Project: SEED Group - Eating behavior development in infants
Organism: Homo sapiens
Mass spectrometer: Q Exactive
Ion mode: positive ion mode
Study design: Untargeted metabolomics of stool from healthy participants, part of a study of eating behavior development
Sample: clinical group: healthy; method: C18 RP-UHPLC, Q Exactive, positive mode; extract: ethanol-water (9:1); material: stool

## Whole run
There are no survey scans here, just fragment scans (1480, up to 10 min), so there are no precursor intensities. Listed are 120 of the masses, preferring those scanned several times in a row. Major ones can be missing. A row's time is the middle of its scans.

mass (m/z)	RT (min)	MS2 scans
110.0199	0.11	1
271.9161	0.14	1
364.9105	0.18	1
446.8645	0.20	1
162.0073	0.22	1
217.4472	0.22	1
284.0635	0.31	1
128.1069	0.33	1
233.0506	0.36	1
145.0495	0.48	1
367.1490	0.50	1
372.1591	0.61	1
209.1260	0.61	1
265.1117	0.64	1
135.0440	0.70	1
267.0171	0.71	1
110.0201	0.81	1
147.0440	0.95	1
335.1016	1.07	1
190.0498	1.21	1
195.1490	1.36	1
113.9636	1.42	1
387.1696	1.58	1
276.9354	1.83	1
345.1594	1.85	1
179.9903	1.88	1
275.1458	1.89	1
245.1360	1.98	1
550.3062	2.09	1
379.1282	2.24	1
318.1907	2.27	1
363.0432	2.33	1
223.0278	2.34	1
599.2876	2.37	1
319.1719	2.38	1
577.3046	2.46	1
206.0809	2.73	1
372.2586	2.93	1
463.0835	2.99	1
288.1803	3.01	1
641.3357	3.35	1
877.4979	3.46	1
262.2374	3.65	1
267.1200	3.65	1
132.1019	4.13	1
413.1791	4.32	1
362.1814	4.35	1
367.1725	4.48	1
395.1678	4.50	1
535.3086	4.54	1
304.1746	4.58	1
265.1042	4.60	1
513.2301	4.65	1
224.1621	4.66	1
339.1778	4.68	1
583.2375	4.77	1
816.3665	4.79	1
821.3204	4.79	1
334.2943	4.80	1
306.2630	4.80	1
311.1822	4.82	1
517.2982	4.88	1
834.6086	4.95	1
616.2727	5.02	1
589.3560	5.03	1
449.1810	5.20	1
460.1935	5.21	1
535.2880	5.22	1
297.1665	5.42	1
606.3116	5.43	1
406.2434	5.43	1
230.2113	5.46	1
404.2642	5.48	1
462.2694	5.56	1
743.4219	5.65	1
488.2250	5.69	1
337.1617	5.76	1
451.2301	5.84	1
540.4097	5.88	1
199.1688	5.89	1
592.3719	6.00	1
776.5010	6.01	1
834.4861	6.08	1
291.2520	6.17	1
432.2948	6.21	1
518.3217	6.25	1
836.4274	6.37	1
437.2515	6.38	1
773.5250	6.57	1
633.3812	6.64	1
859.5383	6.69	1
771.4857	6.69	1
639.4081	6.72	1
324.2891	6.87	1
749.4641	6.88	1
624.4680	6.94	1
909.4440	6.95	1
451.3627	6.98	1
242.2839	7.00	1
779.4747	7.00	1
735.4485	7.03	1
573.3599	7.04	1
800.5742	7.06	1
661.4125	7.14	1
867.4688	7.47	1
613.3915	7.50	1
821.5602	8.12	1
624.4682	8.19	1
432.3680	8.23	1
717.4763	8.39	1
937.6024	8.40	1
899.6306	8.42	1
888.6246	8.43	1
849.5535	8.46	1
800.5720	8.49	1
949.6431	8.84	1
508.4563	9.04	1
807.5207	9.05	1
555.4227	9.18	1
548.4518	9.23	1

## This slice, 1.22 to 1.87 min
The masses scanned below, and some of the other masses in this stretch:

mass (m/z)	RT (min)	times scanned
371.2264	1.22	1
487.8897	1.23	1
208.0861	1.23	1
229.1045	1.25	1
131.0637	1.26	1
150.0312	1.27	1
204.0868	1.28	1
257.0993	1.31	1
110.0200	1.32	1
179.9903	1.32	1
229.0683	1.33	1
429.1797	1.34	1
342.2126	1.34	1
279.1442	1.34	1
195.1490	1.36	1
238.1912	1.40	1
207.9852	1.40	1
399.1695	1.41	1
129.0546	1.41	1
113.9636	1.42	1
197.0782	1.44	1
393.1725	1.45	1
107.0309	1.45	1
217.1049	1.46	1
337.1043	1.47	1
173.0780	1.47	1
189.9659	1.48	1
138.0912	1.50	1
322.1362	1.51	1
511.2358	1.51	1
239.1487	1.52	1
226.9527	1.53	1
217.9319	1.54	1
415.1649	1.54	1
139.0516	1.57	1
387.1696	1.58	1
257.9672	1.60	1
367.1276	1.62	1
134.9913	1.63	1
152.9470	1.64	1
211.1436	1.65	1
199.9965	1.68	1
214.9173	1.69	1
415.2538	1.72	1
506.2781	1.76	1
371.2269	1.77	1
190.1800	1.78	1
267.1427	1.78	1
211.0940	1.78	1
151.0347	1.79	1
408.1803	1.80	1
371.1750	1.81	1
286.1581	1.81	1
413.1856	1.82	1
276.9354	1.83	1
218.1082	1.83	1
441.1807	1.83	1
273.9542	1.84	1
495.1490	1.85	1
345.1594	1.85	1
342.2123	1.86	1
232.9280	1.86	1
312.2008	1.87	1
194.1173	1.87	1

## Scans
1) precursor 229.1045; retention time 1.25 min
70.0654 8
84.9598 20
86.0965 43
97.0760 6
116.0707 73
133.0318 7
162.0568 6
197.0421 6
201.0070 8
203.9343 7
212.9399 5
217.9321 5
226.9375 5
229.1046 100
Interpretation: Small ions: 97.0760 C5H9N2+, 86.0965 C5H12N+, 70.0654 C4H8N+.

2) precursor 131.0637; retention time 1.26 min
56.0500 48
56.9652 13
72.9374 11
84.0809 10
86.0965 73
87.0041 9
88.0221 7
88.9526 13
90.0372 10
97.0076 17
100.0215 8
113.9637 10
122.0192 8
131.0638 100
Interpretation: Ion formula probably C5H11N2S+. The call may need more than this one scan.

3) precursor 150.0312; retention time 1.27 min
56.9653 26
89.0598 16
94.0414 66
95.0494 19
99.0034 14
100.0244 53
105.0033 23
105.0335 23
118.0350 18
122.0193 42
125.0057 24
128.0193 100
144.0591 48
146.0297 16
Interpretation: Small ions: 89.0598 C4H9O2+.

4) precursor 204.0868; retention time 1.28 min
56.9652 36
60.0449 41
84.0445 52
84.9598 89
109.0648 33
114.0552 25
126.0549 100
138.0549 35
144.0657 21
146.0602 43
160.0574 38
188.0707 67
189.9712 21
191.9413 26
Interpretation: Ion formula C8H14NO5+; adduct and structure open.

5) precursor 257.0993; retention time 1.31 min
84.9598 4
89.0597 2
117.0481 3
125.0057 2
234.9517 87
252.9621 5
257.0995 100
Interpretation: Ion formula probably C10H18NaO6+. Another ion of the same compound would help confirm this.

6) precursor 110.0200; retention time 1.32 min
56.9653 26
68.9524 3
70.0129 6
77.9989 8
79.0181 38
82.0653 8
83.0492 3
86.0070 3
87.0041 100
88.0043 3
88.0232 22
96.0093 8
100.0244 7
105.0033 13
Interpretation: Unassigned.

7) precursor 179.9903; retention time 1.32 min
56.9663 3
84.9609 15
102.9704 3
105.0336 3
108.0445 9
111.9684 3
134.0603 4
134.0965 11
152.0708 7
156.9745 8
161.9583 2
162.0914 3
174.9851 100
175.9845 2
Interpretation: Unassigned.

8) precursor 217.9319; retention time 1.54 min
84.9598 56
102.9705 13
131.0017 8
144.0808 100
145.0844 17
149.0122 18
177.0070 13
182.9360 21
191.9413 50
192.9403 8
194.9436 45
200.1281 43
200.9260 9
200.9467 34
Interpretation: Reads as inorganic or metal-containing ion. Confidence 0.80.

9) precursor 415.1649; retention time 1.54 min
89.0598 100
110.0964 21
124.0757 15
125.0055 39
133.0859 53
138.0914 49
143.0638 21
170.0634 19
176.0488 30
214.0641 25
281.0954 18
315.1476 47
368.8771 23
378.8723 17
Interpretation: Ion C17H27N4O6S+, likely [M+H]+ of C17H26N4O6S; structure open. Confidence 0.79.
Assigned peaks:
- 315.1476 = C13H23N4O3S+ loss of C4H4O3
- 281.0954 = C13H17N2O3S+ loss of C4H10N2O3
- 170.0634 = C8H12NOS+
- 143.0638 = C6H11N2S+
- 138.0914 = C8H12NO+
- 125.0055 = C6H5OS+
- 124.0757 = C7H10NO+
- 110.0964 = C7H12N+
- 89.0598 = C4H9O2+

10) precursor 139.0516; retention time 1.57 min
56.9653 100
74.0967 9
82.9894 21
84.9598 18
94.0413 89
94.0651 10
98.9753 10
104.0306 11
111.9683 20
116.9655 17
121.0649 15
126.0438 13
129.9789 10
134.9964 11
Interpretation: Losses from the precursor: C4H8 to 82.9894.

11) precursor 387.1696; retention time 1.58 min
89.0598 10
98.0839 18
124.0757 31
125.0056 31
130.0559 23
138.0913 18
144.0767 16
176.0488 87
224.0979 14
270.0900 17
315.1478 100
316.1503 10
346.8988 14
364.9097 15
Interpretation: Tentative formulas, best first: C16H27N4O5S+, score 0.13. Small ions: 144.0767 C5H10N3O2+, 138.0913 C8H12NO+, 124.0757 C7H10NO+, 89.0598 C4H9O2+.

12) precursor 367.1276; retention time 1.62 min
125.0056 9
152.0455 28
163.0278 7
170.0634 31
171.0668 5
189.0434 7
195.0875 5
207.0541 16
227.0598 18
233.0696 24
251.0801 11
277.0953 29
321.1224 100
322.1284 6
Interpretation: Tentative formulas, best first: C12H23N4O7S+, score 0.20. Losses from the precursor: CH2O2 to 321.1224. Small ions: 152.0455 C6H6N3O2+.

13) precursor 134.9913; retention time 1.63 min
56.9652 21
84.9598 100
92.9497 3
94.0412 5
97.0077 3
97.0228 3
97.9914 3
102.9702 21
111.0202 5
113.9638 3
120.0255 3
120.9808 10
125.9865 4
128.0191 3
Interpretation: Reads as inorganic or metal-containing ion. This scan alone may not settle the call. Confidence 0.78.

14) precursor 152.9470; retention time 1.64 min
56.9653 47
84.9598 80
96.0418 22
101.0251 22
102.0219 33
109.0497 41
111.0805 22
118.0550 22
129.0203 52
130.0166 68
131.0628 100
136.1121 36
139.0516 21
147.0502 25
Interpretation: Unknown.

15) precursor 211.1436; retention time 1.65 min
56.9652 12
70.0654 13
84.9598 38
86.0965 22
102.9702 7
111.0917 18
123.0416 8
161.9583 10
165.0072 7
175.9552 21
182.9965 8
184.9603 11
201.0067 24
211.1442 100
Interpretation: Ion formula C11H19N2O2+; adduct and structure open.

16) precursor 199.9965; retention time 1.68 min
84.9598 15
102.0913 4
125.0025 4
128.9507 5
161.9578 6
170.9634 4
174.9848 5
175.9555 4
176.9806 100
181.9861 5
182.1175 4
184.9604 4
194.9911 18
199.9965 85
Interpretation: Reads as inorganic or metal-containing ion. Confidence 0.80.

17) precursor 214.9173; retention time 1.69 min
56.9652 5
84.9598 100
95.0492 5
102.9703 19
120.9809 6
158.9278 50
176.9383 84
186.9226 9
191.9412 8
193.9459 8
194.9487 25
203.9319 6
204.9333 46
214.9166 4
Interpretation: Reads as inorganic or metal-containing ion. Confidence 0.80.

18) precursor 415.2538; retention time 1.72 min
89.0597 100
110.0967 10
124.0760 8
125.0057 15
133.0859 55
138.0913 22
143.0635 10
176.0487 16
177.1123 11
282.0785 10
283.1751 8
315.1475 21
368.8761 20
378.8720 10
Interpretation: Likely Nonaethylene glycol, OCCOCCOCCOCCOCCOCCOCCOCCOCCO (C18H38O10, [M+H]+). Confidence 0.82.
Assigned peaks:
- 283.1751 = C12H27O7+ from *OCCOCCOCCOCCOCCOCCO
- 177.1123 = C8H17O4+ from *CCOCCOCCOCCO
- 89.0597 = C4H9O2+ from *CCOCCO
Ranked candidates for C18H38O10 [M+H]+:
- Nonaethylene glycol, OCCOCCOCCOCCOCCOCCOCCOCCOCCO, p=0.82
- something else, p=0.18

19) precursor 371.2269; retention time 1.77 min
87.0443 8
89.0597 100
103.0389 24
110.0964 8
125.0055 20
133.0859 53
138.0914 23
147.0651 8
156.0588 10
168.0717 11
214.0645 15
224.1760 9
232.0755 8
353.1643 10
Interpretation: Ion formula probably C16H35O9+. Confidence 0.83.
Assigned peaks:
- 147.0651 = C6H11O4+
- 103.0389 = C4H7O3+
- 89.0597 = C4H9O2+
- 87.0443 = C4H7O2+

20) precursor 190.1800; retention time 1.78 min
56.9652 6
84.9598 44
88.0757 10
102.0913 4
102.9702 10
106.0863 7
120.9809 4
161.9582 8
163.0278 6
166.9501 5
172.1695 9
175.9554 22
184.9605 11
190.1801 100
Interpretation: Ion formula probably C10H24NO2+.

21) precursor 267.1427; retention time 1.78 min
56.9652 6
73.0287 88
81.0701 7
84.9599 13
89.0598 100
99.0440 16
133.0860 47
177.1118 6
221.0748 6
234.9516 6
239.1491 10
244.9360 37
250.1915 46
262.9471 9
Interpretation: Ion C11H23O7+, likely [M+H]+ of C11H22O7; structure open. Confidence 0.85.
Assigned peaks:
- 239.1491 = C10H23O6+ loss of CO
- 177.1118 = C8H17O4+ loss of C3H6O3
- 99.0440 = C5H7O2+
- 89.0598 = C4H9O2+ loss of C7H14O5
- 81.0701 = C6H9+
- 73.0287 = C3H5O2+ loss of C8H18O5
Ranked candidates for C11H22O7 [M+H]+:
- O=COCCOCCOCCOCCOCCO (in silico), p=0.16
- something else, p=0.84

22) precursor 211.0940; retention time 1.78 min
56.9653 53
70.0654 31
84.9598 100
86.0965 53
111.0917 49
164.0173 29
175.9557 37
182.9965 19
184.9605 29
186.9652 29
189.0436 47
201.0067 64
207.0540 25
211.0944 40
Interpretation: Small ions: 70.0654 C4H8N+.

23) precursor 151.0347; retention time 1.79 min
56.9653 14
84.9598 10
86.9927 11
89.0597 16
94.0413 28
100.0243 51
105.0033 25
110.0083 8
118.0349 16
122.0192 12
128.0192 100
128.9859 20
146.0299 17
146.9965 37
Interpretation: Likely magnesium adduct ion: MgC5H7N2O2+. Confidence 0.69.

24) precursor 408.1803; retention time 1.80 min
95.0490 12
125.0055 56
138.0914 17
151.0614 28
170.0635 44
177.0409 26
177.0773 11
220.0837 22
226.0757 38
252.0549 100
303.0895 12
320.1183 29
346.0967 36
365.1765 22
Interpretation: Small ions: 151.0614 C6H7N4O+, 138.0914 C8H12NO+, 95.0490 C6H7O+.

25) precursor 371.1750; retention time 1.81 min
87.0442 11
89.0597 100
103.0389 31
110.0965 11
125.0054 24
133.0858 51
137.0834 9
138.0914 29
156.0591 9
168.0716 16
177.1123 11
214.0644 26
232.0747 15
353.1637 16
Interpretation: Ion C16H27N4O4S+, likely [M+H]+ of C16H26N4O4S; structure open. Confidence 0.85. Class: Organonitrogen compounds. This scan alone may not settle the call.
Assigned peaks:
- 353.1637 = C16H25N4O3S+ loss of H2O
- 232.0747 = C8H14N3O3S+ loss of C8H13NO
- 214.0644 = C8H12N3O2S+ loss of C8H15NO2
- 168.0716 = C8H12N2S+•
- 156.0591 = C6H10N3S+
- 138.0914 = C8H12NO+
- 125.0054 = C6H5OS+
- 110.0965 = C7H12N+
- 103.0389 = C4H7O3+
- 87.0442 = C4H7O2+

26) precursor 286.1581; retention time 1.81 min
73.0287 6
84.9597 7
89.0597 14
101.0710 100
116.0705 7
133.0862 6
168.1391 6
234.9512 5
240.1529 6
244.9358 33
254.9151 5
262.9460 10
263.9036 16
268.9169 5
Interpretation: Ion C13H24N3O2S+, likely [M+H]+ of C13H23N3O2S; structure open. This scan alone may not settle the call. Confidence 0.91.
Assigned peaks:
- 240.1529 = C12H22N3S+ loss of CH2O2
- 168.1391 = C10H18NO+ loss of C3H6N2OS
- 116.0705 = C5H10NO2+ loss of C8H14N2S
- 101.0710 = C4H9N2O+ loss of C9H15NOS
- 73.0287 = C3H5O2+
Ranked candidates for C13H23N3O2S [M+H]+:
- CNC(C=O)NCCSCc1ccc(CN(C)C)o1, p=0.07
- CN(C)Cc1ccc(CSCCNC(=O)N(C)C)o1 (in silico), p=0.06
- something else, p=0.87

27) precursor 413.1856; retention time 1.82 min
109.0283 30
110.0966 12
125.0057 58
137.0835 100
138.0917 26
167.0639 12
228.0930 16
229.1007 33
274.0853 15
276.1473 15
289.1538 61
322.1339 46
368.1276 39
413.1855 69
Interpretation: Losses from the precursor: C2H7N to 368.1276. Small ions: 138.0917 C8H12NO+, 110.0966 C7H12N+, 109.0283 C6H5O2+.

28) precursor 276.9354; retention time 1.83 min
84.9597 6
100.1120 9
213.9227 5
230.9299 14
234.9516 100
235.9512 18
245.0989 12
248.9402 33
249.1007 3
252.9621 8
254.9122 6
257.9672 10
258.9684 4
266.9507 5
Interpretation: Reads as inorganic or metal-containing ion. Confidence 0.80.

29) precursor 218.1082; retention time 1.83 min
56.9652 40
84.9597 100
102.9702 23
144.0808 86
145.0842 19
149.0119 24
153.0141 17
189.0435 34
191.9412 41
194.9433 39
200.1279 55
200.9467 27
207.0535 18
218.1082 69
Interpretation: Unknown.

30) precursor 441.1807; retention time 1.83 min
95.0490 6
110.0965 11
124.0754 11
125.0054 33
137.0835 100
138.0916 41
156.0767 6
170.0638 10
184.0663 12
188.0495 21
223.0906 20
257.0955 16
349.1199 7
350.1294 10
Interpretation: Small ions: 156.0767 C6H10N3O2+, 138.0916 C8H12NO+, 124.0754 C7H10NO+, 110.0965 C7H12N+, 95.0490 C6H7O+.

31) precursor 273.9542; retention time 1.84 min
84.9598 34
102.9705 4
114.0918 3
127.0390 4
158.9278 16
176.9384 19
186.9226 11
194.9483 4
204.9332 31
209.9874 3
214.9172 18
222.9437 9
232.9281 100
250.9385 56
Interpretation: Reads as inorganic or metal-containing ion. Confidence 0.80.

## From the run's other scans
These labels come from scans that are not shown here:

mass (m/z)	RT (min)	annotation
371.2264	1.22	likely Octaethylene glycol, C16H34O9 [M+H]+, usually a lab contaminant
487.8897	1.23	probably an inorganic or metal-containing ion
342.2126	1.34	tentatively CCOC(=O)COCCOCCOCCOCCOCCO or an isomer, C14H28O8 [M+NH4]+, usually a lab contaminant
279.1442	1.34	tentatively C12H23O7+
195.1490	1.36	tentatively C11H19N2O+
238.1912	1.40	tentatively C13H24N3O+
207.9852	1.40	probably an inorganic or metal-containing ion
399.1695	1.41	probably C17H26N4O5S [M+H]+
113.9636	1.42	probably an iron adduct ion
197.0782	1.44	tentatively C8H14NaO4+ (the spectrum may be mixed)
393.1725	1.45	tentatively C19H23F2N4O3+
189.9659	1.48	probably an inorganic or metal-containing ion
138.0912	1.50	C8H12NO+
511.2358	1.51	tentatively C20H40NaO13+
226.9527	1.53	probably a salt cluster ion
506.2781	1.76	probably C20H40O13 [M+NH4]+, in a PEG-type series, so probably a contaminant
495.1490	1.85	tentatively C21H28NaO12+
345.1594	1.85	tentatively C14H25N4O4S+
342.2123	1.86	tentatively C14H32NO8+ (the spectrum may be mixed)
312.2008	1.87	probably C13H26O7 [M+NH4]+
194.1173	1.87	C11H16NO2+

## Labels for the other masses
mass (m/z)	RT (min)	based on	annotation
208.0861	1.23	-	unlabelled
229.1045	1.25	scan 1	unlabelled
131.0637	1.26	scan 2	tentatively C5H11N2S+
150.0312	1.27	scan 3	unlabelled
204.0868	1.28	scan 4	probably C8H14NO5+
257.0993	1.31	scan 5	tentatively C10H18NaO6+
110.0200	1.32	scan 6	unlabelled
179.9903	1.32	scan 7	unlabelled
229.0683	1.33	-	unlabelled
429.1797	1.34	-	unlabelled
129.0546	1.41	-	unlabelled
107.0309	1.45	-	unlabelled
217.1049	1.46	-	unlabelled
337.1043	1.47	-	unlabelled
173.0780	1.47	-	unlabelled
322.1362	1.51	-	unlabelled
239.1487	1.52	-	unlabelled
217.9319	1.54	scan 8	probably an inorganic or metal-containing ion
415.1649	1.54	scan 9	probably C17H26N4O6S [M+H]+
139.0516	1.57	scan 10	unlabelled
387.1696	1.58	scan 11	unlabelled
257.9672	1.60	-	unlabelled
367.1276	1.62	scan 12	unlabelled
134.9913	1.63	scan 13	probably an inorganic or metal-containing ion
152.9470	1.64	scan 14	unlabelled
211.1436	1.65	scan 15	probably C11H19N2O2+
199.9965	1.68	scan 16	probably an inorganic or metal-containing ion
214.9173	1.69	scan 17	probably an inorganic or metal-containing ion
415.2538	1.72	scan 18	likely Nonaethylene glycol, C18H38O10 [M+H]+, usually a lab contaminant
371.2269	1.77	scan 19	tentatively C16H35O9+, in a PEG-type series, so probably a contaminant
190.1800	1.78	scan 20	tentatively C10H24NO2+
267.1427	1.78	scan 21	probably C11H22O7 [M+H]+
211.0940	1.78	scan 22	unlabelled
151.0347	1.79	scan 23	probably a magnesium adduct ion
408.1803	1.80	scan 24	unlabelled
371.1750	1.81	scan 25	probably C16H26N4O4S [M+H]+
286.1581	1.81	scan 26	probably C13H23N3O2S [M+H]+
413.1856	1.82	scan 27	unlabelled
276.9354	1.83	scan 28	probably an inorganic or metal-containing ion
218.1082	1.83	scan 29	unlabelled
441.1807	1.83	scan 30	unlabelled
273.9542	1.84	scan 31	probably an inorganic or metal-containing ion
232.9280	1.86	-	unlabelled